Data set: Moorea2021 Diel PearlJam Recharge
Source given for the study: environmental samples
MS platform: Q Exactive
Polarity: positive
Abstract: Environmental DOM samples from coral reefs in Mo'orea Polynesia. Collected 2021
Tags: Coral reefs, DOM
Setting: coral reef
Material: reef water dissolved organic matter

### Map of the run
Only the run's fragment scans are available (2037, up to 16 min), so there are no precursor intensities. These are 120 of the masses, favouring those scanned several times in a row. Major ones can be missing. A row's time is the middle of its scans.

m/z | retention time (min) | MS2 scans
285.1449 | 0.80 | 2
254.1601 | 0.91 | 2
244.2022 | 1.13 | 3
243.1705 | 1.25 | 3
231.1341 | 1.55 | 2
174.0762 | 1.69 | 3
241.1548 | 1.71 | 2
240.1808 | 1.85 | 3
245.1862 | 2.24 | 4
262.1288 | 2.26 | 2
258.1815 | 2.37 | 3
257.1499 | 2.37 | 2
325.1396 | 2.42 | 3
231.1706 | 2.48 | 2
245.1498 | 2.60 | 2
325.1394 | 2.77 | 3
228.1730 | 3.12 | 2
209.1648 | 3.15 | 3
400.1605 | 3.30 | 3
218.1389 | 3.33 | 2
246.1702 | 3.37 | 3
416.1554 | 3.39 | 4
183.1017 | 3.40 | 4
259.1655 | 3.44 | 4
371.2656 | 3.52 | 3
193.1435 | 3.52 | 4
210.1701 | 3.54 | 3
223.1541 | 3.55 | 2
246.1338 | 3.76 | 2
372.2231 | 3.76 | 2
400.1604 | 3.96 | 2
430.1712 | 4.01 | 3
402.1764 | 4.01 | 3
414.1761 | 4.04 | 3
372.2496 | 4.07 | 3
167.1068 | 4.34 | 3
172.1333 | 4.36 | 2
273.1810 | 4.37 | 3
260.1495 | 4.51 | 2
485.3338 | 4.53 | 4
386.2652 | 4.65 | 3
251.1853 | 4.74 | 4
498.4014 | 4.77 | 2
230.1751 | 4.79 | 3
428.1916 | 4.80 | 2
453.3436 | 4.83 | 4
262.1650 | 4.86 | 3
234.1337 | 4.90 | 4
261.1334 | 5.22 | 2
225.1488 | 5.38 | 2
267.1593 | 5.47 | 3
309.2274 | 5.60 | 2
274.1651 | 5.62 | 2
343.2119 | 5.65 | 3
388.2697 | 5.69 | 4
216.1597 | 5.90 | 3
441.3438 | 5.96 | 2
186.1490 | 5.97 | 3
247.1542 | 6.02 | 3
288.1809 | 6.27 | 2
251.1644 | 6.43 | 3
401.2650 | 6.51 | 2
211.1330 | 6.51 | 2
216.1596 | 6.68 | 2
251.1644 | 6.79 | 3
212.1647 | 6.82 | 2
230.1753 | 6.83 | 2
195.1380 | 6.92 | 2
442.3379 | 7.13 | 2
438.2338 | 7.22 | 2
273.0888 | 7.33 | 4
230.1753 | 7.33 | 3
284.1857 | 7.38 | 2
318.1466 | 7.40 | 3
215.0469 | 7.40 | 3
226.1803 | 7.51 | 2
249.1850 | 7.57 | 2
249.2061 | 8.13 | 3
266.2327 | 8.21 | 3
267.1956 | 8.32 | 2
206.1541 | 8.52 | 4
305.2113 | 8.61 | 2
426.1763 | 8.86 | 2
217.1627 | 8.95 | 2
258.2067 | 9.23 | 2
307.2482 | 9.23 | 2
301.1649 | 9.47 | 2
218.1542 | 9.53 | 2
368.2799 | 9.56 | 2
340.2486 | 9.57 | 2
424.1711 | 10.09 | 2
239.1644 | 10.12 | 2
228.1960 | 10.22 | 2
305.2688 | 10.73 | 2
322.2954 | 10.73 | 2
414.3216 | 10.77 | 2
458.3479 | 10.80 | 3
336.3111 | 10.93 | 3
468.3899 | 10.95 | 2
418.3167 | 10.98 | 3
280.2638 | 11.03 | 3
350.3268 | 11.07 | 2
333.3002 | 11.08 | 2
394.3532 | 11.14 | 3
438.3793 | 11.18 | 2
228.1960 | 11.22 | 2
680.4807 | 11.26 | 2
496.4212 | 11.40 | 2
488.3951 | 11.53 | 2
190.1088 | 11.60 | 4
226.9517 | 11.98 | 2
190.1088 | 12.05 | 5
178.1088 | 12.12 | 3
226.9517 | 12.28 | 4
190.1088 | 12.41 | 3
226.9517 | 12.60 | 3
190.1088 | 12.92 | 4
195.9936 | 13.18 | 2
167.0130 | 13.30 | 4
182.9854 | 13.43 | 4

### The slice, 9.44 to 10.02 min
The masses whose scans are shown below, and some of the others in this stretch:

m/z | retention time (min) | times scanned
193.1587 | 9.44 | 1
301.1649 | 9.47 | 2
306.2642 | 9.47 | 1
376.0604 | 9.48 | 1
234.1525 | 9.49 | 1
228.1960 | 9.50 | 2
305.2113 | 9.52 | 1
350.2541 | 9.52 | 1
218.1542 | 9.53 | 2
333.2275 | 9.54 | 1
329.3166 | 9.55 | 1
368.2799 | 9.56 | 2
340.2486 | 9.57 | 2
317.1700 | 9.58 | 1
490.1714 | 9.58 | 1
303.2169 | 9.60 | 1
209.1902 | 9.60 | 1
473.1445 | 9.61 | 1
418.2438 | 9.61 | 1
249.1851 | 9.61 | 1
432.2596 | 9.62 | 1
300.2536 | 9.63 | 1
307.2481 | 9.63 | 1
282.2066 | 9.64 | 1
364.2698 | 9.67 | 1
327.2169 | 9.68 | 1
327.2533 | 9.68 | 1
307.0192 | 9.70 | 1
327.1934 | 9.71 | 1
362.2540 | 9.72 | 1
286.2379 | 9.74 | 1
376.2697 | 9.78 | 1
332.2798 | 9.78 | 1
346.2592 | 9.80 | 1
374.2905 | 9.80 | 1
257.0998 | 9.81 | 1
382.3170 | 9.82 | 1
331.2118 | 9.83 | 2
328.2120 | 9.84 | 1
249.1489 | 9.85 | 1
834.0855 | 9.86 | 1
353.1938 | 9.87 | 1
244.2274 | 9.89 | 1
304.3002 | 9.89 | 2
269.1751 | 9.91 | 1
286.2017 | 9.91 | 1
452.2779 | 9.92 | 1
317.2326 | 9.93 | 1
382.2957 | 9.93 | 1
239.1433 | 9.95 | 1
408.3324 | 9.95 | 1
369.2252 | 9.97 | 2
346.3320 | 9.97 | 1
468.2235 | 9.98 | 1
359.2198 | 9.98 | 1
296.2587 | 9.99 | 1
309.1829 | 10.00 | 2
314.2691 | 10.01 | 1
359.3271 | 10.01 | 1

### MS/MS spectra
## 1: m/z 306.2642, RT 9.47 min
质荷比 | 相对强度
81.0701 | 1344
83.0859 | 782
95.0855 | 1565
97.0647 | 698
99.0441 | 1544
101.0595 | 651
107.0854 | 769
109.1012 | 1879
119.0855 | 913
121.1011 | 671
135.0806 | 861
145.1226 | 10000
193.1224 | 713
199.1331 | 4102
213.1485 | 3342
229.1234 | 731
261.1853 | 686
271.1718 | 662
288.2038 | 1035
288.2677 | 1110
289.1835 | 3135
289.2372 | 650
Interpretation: Tentative composition C16H36NO4+. A better scan would help confirm this. Confidence 0.73.
Peak assignments:
  289.2372 C16H33O4+ loss of NH3
  145.1226 C8H17O2+
  135.0806 C9H11O+
  121.1011 C9H13+
  119.0855 C9H11+
  109.1012 C8H13+
  107.0854 C8H11+
  101.0595 C5H9O2+
  99.0441 C5H7O2+
  97.0647 C6H9O+
  95.0855 C7H11+
  83.0859 C6H11+
  81.0701 C6H9+

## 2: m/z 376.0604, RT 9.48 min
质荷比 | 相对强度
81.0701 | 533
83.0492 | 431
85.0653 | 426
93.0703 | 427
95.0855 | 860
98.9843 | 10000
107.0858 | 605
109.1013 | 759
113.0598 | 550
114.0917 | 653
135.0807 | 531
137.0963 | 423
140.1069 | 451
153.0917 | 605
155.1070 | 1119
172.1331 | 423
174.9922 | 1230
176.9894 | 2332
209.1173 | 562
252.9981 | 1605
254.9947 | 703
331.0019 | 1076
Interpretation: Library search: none. Formula: undetermined. Precursor loses C2H7N to 331.0019. By mass alone: 155.1070 C9H15O2+, 135.0807 C9H11O+, 114.0917 C6H12NO+, 113.0598 C6H9O2+, 109.1013 C8H13+, 107.0858 C8H11+, 95.0855 C7H11+, 81.0701 C6H9+.

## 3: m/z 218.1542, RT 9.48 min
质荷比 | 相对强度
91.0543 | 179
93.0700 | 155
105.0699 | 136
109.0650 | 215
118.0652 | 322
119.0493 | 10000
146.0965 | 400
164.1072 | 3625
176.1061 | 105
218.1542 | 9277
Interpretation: C14H20NO+; most likely C14H19NO as [M+H]+. No structure assigned. Confidence 0.98. Likely class: Benzene and substituted derivatives.
Peak assignments:
  218.1542 precursor
  164.1072 C10H14NO+ loss of C4H6
  146.0965 C10H12N+ loss of C4H8O
  119.0493 C8H7O+ loss of C6H13N

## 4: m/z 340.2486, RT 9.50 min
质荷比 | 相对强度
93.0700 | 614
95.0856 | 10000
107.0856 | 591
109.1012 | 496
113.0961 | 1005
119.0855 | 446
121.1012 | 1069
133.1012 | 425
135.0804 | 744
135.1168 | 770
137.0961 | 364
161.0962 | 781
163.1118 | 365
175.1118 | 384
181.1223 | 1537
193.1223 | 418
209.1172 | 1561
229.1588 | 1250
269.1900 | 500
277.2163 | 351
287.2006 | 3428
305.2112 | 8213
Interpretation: The ion is C19H34NO4+. Confidence 1.00.
Peak assignments:
  305.2112 C19H29O3+ loss of H2O + NH3
  287.2006 C19H27O2+ loss of 2 H2O + NH3
  269.1900 C19H25O+
  229.1588 C16H21O+
  209.1172 C12H17O3+
  193.1223 C12H17O2+
  181.1223 C11H17O2+
  161.0962 C11H13O+
  135.1168 C10H15+
  135.0804 C9H11O+
  133.1012 C10H13+
  121.1012 C9H13+
  119.0855 C9H11+
  113.0961 C7H13O+
  109.1012 C8H13+
  107.0856 C8H11+
  95.0856 C7H11+
  93.0700 C7H9+

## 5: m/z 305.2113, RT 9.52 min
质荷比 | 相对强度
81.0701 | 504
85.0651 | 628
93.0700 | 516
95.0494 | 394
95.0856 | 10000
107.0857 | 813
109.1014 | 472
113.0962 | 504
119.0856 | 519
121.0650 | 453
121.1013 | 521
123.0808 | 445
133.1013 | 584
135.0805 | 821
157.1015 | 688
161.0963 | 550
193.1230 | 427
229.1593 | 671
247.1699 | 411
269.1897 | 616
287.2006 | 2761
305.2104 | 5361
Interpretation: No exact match. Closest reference: Isopetasol, CC(C)=C1CC2(C)C(=CC1=O)CCC(O)C2C ([M+H]+ 235.1693), shifted by +70.0419 (+C4H6O). Likely C19H28O3, observed as [M+H]+. The link is tentative.
Peak assignments:
  305.2104 precursor
  287.2006 C19H27O2+ loss of H2O
  269.1897 C19H25O+ loss of 2 H2O
  229.1593 C16H21O+ loss of C3H8O2
  193.1230 C12H17O2+
  161.0963 C11H13O+
  157.1015 C12H13+
  135.0805 C9H11O+
  133.1013 C10H13+
  123.0808 C8H11O+
  121.1013 C9H13+
  121.0650 C8H9O+
  119.0856 C9H11+
  113.0962 C7H13O+
  109.1014 C8H13+
  107.0857 C8H11+
  95.0856 C7H11+
  95.0494 C6H7O+
  93.0700 C7H9+
  81.0701 C6H9+

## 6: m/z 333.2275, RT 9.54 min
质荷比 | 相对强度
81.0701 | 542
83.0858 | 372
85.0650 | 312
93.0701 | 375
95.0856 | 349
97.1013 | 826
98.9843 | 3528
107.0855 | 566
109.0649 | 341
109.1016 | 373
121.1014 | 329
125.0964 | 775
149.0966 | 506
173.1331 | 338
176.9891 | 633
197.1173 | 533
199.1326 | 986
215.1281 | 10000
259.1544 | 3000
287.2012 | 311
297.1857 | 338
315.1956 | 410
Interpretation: C17H33O6+; most likely C17H32O6 as [M+H]+. No structure assigned. Confidence 0.75.
Structure candidates for C17H32O6 [M+H]+, most likely first:
  10% 9-[2-(2-butoxyethoxy)ethoxy]-9-oxononanoic acid, CCCCOCCOCCOC(=O)CCCCCCCC(=O)O
  90% none of these
Peak assignments:
  259.1544 C13H23O5+ loss of C4H10O
  215.1281 C11H19O4+
  199.1326 C11H19O3+
  149.0966 C10H13O+
  125.0964 C8H13O+
  107.0855 C8H11+
  97.1013 C7H13+
  81.0701 C6H9+

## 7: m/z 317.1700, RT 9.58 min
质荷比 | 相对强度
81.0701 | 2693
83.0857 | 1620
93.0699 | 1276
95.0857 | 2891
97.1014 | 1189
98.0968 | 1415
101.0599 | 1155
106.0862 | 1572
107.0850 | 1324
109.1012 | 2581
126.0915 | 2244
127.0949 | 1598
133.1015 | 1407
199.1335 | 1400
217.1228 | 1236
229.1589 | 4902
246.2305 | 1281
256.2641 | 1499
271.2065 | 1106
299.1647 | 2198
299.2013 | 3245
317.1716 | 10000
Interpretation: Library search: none. Formula: undetermined. By mass alone: 133.1015 C10H13+, 126.0915 C7H12NO+, 109.1012 C8H13+, 106.0862 C4H12NO2+, 101.0599 C5H9O2+, 98.0968 C6H12N+, 97.1014 C7H13+, 95.0857 C7H11+, 93.0699 C7H9+, 83.0857 C6H11+, 81.0701 C6H9+.

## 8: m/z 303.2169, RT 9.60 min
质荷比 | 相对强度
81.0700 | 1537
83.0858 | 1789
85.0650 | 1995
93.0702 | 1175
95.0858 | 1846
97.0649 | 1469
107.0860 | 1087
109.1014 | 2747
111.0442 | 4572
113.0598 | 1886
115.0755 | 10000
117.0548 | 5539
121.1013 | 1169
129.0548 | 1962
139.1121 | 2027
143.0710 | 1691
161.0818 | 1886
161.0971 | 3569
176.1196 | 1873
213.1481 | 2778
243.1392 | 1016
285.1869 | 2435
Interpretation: C16H31O5+; most likely C16H30O5 as [M+H]+. No structure assigned. Confidence 0.89.
Peak assignments:
  213.1481 C12H21O3+ loss of C4H10O2
  161.0971 C11H13O+
  161.0818 C7H13O4+
  143.0710 C7H11O3+
  139.1121 C9H15O+
  129.0548 C6H9O3+
  121.1013 C9H13+
  117.0548 C5H9O3+
  115.0755 C6H11O2+
  113.0598 C6H9O2+
  111.0442 C6H7O2+
  109.1014 C8H13+
  107.0860 C8H11+
  97.0649 C6H9O+
  95.0858 C7H11+
  93.0702 C7H9+
  85.0650 C5H9O+
  83.0858 C6H11+
  81.0700 C6H9+

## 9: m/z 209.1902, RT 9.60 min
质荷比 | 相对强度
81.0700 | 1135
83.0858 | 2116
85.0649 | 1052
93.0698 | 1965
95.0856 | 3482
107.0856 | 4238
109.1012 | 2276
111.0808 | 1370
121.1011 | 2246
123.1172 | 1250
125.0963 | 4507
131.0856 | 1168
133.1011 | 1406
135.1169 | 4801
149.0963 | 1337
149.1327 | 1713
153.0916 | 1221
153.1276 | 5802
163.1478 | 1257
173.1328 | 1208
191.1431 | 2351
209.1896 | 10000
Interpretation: The ion is C14H25O+. Confidence 1.00.
Peak assignments:
  209.1896 precursor
  163.1478 C12H19+ loss of C2H6O
  153.1276 C10H17O+ loss of C4H8
  149.1327 C11H17+ loss of C3H8O
  135.1169 C10H15+ loss of C4H10O
  125.0963 C8H13O+ loss of C6H12
  123.1172 C9H15+ loss of C5H10O
  121.1011 C9H13+ loss of C5H12O
  111.0808 C7H11O+ loss of C7H14
  109.1012 C8H13+
  107.0856 C8H11+
  95.0856 C7H11+
  93.0698 C7H9+
  85.0649 C5H9O+
  83.0858 C6H11+
  81.0700 C6H9+

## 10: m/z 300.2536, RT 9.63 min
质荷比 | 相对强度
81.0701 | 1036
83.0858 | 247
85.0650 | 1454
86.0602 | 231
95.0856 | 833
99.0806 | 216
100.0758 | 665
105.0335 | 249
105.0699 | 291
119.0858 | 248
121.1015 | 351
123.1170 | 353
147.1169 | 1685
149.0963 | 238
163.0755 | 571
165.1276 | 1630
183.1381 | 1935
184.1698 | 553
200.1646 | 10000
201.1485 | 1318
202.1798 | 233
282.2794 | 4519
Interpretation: Tentative composition C17H34NO3+. Confidence 0.88.
Peak assignments:
  201.1485 C11H21O3+ loss of C6H13N
  200.1646 C11H22NO2+
  184.1698 C11H22NO+
  183.1381 C11H19O2+
  165.1276 C11H17O+
  147.1169 C11H15+
  100.0758 C5H10NO+
  95.0856 C7H11+
  85.0650 C5H9O+
  81.0701 C6H9+

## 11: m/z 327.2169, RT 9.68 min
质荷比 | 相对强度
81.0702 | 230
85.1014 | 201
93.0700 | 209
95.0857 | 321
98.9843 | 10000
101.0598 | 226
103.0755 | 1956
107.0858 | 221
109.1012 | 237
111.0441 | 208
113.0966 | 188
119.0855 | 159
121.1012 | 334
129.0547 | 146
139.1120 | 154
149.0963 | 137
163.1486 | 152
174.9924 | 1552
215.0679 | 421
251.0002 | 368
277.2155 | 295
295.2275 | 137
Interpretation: The ion is C18H31O5+. This ion alone may not settle the call. Much of the strong signal is not assigned to this ion.

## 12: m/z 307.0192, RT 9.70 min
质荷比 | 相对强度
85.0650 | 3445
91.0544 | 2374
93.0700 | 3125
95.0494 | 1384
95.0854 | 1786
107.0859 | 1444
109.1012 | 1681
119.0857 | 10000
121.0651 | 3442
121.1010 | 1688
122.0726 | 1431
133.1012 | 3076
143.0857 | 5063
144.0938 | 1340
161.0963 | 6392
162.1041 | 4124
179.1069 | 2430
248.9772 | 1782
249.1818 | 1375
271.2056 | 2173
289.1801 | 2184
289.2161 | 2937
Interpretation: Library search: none. Formula: undetermined. By mass alone: 95.0854 C7H11+, 95.0494 C6H7O+, 93.0700 C7H9+, 91.0544 C7H7+, 85.0650 C5H9O+. Often a marker: 91.0544 (benzyl or tropylium); isomers are possible.

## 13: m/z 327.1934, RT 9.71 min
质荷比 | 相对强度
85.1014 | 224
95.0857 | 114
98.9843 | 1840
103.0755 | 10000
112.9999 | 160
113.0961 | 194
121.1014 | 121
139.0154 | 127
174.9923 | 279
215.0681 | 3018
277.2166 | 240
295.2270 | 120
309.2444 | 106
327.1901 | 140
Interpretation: Tentative composition C14H32O6P+. Confidence 0.75.
Peak assignments:
  327.1901 precursor
  215.0681 C6H16O6P+
  103.0755 C5H11O2+
  98.9843 H4O4P+

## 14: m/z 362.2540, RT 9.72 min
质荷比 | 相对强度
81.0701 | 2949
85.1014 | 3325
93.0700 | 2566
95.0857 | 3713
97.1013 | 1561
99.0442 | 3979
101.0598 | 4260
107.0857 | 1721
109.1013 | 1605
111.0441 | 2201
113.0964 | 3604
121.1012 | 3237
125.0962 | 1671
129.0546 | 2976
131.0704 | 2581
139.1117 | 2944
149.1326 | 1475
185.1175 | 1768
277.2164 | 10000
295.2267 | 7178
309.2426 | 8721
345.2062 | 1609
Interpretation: Tentative composition C18H36NO6+. This ion alone may not settle the call. Confidence 0.89.
Peak assignments:
  185.1175 C10H17O3+
  149.1326 C11H17+
  139.1117 C9H15O+
  131.0704 C6H11O3+
  129.0546 C6H9O3+
  125.0962 C8H13O+
  121.1012 C9H13+
  113.0964 C7H13O+
  111.0441 C6H7O2+
  109.1013 C8H13+
  107.0857 C8H11+
  101.0598 C5H9O2+
  99.0442 C5H7O2+
  97.1013 C7H13+
  95.0857 C7H11+
  93.0700 C7H9+
  85.1014 C6H13+
  81.0701 C6H9+

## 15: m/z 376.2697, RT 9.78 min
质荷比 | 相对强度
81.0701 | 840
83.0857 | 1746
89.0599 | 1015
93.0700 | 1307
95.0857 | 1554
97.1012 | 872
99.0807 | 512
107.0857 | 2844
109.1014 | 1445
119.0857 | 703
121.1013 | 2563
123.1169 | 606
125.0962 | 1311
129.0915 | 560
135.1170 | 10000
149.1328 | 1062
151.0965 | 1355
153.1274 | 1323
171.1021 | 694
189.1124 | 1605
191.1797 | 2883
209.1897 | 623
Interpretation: C19H38NO6+; most likely C19H34O6 as [M+NH4]+. No structure assigned. Confidence 0.71.
Peak assignments:
  209.1897 C14H25O+
  191.1797 C14H23+
  189.1124 C9H17O4+
  171.1021 C9H15O3+
  153.1274 C10H17O+
  151.0965 C6H15O4+
  149.1328 C11H17+
  135.1170 C10H15+
  129.0915 C7H13O2+
  125.0962 C8H13O+
  123.1169 C9H15+
  121.1013 C9H13+
  119.0857 C9H11+
  109.1014 C8H13+
  107.0857 C8H11+
  99.0807 C6H11O+
  97.1012 C7H13+
  95.0857 C7H11+
  93.0700 C7H9+
  89.0599 C4H9O2+
  83.0857 C6H11+
  81.0701 C6H9+

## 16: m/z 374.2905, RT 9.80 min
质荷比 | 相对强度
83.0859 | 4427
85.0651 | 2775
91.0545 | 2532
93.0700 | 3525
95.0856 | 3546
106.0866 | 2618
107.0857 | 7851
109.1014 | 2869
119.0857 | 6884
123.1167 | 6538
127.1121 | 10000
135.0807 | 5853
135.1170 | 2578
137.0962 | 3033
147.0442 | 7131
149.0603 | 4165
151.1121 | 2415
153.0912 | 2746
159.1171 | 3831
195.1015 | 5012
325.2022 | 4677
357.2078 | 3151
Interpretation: Tentative composition C20H40NO5+. Confidence 0.57.
Peak assignments:
  195.1015 C11H15O3+
  159.1171 C12H15+
  153.0912 C9H13O2+
  151.1121 C10H15O+
  149.0603 C9H9O2+
  147.0442 C9H7O2+
  137.0962 C9H13O+
  135.1170 C10H15+
  135.0807 C9H11O+
  127.1121 C8H15O+
  123.1167 C9H15+
  119.0857 C9H11+
  109.1014 C8H13+
  107.0857 C8H11+
  106.0866 C4H12NO2+
  95.0856 C7H11+
  93.0700 C7H9+
  91.0545 C7H7+
  85.0651 C5H9O+
  83.0859 C6H11+

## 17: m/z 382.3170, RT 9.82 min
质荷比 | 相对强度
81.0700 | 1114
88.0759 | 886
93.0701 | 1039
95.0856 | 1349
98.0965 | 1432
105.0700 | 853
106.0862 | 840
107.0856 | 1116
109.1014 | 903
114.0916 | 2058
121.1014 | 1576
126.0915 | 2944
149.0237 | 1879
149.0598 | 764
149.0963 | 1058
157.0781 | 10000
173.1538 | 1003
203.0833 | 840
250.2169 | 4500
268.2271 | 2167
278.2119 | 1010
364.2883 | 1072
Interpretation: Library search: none. Formula: undetermined. By mass alone: 173.1538 C10H21O2+, 149.0963 C10H13O+, 126.0915 C7H12NO+, 121.1014 C9H13+, 114.0916 C6H12NO+, 109.1014 C8H13+, 107.0856 C8H11+, 106.0862 C4H12NO2+, 105.0700 C8H9+, 98.0965 C6H12N+, 95.0856 C7H11+, 93.0701 C7H9+, 88.0759 C4H10NO+, 81.0700 C6H9+.

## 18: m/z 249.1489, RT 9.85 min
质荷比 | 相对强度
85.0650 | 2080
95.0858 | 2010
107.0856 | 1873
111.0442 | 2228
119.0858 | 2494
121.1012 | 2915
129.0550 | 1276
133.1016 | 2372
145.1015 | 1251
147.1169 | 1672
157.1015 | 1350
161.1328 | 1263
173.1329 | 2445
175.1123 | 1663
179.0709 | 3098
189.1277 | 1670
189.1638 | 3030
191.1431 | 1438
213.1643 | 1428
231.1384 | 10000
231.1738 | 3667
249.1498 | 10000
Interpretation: C15H21O3+; most likely C15H20O3 as [M+H]+. No structure assigned. Confidence 0.77.
Peak assignments:
  249.1498 precursor
  231.1384 C15H19O2+ loss of H2O
  191.1431 C13H19O+ loss of C2H2O2
  189.1277 C13H17O+ loss of C2H4O2
  179.0709 C10H11O3+ loss of C5H10
  175.1123 C12H15O+ loss of C3H6O2
  173.1329 C13H17+ loss of C2H4O3
  161.1328 C12H17+ loss of C3H4O3
  157.1015 C12H13+ loss of C3H8O3
  147.1169 C11H15+
  145.1015 C11H13+
  133.1016 C10H13+
  129.0550 C6H9O3+
  121.1012 C9H13+
  119.0858 C9H11+
  111.0442 C6H7O2+
  107.0856 C8H11+
  95.0858 C7H11+
  85.0650 C5H9O+

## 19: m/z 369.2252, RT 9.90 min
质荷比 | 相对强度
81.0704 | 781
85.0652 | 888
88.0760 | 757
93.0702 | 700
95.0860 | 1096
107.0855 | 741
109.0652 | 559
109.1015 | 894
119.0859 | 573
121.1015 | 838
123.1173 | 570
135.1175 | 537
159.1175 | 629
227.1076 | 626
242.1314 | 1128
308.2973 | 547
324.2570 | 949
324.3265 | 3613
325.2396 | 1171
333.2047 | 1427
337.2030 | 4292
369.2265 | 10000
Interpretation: C18H34NaO6+; most likely C18H34O6 as [M+Na]+. No structure assigned.

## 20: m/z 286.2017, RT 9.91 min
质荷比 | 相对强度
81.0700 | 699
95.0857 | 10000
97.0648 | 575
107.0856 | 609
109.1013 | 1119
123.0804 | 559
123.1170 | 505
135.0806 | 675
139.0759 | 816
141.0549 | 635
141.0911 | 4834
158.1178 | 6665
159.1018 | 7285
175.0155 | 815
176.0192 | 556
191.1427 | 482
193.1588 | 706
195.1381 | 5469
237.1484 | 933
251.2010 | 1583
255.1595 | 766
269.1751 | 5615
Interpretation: The ion is C15H28NO4+. A better scan would help confirm this. Confidence 0.98.
Peak assignments:
  269.1751 C15H25O4+ loss of NH3
  255.1595 C14H23O4+ loss of CH5N
  237.1484 C14H21O3+
  195.1381 C12H19O2+ loss of C3H9NO2
  193.1588 C13H21O+ loss of C2H7NO3
  191.1427 C13H19O+
  159.1018 C8H15O3+
  158.1178 C8H16NO2+
  141.0911 C8H13O2+
  141.0549 C7H9O3+
  139.0759 C8H11O2+
  135.0806 C9H11O+
  123.1170 C9H15+
  123.0804 C8H11O+
  109.1013 C8H13+
  107.0856 C8H11+
  97.0648 C6H9O+
  95.0857 C7H11+
  81.0700 C6H9+

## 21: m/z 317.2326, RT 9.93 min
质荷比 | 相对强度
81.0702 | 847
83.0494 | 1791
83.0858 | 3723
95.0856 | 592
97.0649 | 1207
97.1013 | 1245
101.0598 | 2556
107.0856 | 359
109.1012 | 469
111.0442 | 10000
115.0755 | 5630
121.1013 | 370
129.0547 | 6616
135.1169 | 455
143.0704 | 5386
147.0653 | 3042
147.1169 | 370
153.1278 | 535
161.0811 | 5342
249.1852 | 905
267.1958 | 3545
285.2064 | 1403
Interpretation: Tentatively 7-(10-hydroxydecoxy)-7-oxoheptanoic acid, O=C(O)CCCCCC(=O)OCCCCCCCCCCO or a related isomer (C17H32O5, [M+H]+). Confidence 0.52.
Structure candidates for C17H32O5 [M+H]+, most likely first:
  21% 7-(10-hydroxydecoxy)-7-oxoheptanoic acid, O=C(O)CCCCCC(=O)OCCCCCCCCCCO
  79% none of these
Peak assignments:
  285.2064 C16H29O4+ loss of CH4O
  267.1958 C16H27O3+
  249.1852 C16H25O2+
  161.0811 C7H13O4+
  153.1278 C10H17O+
  147.0653 C6H11O4+
  143.0704 C7H11O3+
  135.1169 C10H15+
  129.0547 C6H9O3+
  115.0755 C6H11O2+
  111.0442 C6H7O2+
  109.1012 C8H13+
  101.0598 C5H9O2+
  97.1013 C7H13+
  97.0649 C6H9O+
  95.0856 C7H11+
  83.0858 C6H11+
  83.0494 C5H7O+
  81.0702 C6H9+

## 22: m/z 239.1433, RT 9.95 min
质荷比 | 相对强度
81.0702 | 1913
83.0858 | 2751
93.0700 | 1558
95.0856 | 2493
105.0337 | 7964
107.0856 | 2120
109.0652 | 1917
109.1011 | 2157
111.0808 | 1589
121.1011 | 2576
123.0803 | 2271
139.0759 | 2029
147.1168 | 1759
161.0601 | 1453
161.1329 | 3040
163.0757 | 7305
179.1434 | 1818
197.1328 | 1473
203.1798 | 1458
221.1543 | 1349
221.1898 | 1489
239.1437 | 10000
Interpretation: Tentative composition C17H19O+. Confidence 0.75.
Peak assignments:
  239.1437 precursor
  197.1328 C15H17+ loss of C2H2O
  147.1168 C11H15+ loss of C6H4O
  123.0803 C8H11O+
  121.1011 C9H13+
  111.0808 C7H11O+
  109.1011 C8H13+
  109.0652 C7H9O+
  107.0856 C8H11+
  105.0337 C7H5O+
  95.0856 C7H11+
  93.0700 C7H9+
  83.0858 C6H11+
  81.0702 C6H9+

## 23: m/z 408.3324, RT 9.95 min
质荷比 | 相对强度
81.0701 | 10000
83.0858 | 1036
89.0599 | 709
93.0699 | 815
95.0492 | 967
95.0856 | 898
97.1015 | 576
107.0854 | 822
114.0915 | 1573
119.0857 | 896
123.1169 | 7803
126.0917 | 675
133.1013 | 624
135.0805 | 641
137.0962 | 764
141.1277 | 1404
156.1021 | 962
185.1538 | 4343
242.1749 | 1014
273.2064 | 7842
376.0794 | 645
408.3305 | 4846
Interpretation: Tentative composition C21H46NO6+. This ion alone may not settle the call. Confidence 0.60.
Peak assignments:
  408.3305 precursor
  185.1538 C11H21O2+
  156.1021 C8H14NO2+
  141.1277 C9H17O+
  137.0962 C9H13O+
  135.0805 C9H11O+
  133.1013 C10H13+
  126.0917 C7H12NO+
  123.1169 C9H15+
  119.0857 C9H11+
  114.0915 C6H12NO+
  107.0854 C8H11+
  97.1015 C7H13+
  95.0856 C7H11+
  95.0492 C6H7O+
  93.0699 C7H9+
  83.0858 C6H11+
  81.0701 C6H9+

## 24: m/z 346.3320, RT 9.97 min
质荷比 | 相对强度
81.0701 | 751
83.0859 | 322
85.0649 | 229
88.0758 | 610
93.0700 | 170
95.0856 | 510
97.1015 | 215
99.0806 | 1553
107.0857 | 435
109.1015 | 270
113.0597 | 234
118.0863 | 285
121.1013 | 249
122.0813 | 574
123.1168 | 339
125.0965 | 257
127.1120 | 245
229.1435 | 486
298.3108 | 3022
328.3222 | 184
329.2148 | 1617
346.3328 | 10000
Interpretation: Tentative composition C20H44NO3+. Confidence 0.88.
Peak assignments:
  346.3328 precursor
  328.3222 C20H42NO2+ loss of H2O
  298.3108 C19H40NO+ loss of CH4O2
  127.1120 C8H15O+
  125.0965 C8H13O+
  123.1168 C9H15+
  122.0813 C4H12NO3+
  121.1013 C9H13+
  118.0863 C5H12NO2+
  113.0597 C6H9O2+
  109.1015 C8H13+
  107.0857 C8H11+
  99.0806 C6H11O+
  97.1015 C7H13+
  95.0856 C7H11+
  93.0700 C7H9+
  88.0758 C4H10NO+
  85.0649 C5H9O+
  83.0859 C6H11+
  81.0701 C6H9+

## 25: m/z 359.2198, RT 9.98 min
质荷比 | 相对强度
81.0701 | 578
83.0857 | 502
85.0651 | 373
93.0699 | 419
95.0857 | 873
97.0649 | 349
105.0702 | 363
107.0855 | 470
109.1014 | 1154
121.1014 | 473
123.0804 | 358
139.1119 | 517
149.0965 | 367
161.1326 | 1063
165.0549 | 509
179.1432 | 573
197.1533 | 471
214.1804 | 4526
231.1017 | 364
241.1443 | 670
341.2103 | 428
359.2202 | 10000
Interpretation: Tentative composition C20H32NaO4+. Confidence 0.57.
Peak assignments:
  359.2202 precursor
  241.1443 C13H21O4+
  197.1533 C12H21O2+
  179.1432 C12H19O+
  165.0549 C9H9O3+
  161.1326 C12H17+
  149.0965 C10H13O+
  139.1119 C9H15O+
  123.0804 C8H11O+
  121.1014 C9H13+
  109.1014 C8H13+
  107.0855 C8H11+
  105.0702 C8H9+
  97.0649 C6H9O+
  95.0857 C7H11+
  93.0699 C7H9+
  85.0651 C5H9O+
  83.0857 C6H11+
  81.0701 C6H9+

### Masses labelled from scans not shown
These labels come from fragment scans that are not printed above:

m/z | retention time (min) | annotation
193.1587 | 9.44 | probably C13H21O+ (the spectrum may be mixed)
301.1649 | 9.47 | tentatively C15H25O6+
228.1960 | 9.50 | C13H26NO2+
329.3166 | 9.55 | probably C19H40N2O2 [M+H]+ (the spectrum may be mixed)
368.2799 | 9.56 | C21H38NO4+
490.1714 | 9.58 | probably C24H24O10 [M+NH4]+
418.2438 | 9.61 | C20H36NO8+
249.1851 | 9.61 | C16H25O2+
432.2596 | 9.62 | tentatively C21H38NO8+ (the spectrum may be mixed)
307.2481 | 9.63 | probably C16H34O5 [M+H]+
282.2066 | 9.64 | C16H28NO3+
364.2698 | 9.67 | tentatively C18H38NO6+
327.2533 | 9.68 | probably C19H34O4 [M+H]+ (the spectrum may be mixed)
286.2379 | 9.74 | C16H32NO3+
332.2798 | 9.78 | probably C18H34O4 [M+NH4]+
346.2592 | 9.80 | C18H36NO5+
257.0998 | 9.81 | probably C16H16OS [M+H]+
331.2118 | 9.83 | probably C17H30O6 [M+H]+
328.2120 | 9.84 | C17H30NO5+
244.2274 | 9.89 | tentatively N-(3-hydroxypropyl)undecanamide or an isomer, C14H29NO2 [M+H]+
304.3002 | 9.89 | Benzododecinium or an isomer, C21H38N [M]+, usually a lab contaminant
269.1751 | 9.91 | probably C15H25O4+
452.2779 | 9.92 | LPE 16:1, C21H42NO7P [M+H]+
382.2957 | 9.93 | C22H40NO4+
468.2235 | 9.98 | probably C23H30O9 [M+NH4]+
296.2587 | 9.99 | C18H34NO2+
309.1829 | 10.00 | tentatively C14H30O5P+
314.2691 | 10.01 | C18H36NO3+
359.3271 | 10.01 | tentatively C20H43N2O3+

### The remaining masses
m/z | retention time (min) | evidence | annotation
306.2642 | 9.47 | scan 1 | tentatively C16H36NO4+
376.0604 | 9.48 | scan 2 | not assigned
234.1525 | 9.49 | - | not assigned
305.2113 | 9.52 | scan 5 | probably C19H28O3 [M+H]+
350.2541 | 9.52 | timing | probably [M+NH4]+ of the molecule that gives 333.2275 (C17H32O6)
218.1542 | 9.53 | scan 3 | probably C14H19NO [M+H]+
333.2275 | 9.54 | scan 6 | probably C17H32O6 [M+H]+
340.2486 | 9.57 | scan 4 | C19H34NO4+
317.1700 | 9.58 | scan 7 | not assigned
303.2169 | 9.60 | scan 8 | probably C16H30O5 [M+H]+
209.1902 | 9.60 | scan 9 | C14H25O+
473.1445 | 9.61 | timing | probably [M+H]+ of the molecule that gives 490.1714 (C24H24O10)
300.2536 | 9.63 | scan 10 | tentatively C17H34NO3+
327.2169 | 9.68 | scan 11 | probably C18H31O5+ (the spectrum may be mixed)
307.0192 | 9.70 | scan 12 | not assigned
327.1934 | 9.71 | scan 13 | tentatively C14H32O6P+
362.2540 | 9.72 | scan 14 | tentatively C18H36NO6+
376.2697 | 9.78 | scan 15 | probably C19H34O6 [M+NH4]+
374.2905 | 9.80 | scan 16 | tentatively C20H40NO5+
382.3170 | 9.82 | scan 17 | not assigned
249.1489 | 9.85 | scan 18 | probably C15H20O3 [M+H]+
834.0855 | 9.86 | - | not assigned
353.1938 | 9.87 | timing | probably [M+Na]+ of the molecule that gives 331.2118 (C17H30O6)
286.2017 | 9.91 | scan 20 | probably C15H28NO4+
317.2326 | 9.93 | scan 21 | tentatively 7-(10-hydroxydecoxy)-7-oxoheptanoic acid or an isomer, C17H32O5 [M+H]+
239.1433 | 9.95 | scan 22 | tentatively C17H19O+
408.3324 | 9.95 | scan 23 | tentatively C21H46NO6+
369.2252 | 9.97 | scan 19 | probably C18H34O6 [M+Na]+
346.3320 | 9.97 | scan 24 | tentatively C20H44NO3+
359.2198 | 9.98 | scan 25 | tentatively C20H32NaO4+

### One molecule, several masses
- At 9.54 min, 2 masses probably come from one molecule, C17H32O6: 333.2275 [M+H]+ and 350.2541 [M+NH4]+.
- At 9.58 min, 2 masses probably come from one molecule, C24H24O10: 490.1714 [M+NH4]+ and 473.1445 [M+H]+.
- At 9.83 min, 2 masses probably come from one molecule, C17H30O6: 331.2118 [M+H]+ and 353.1938 [M+Na]+.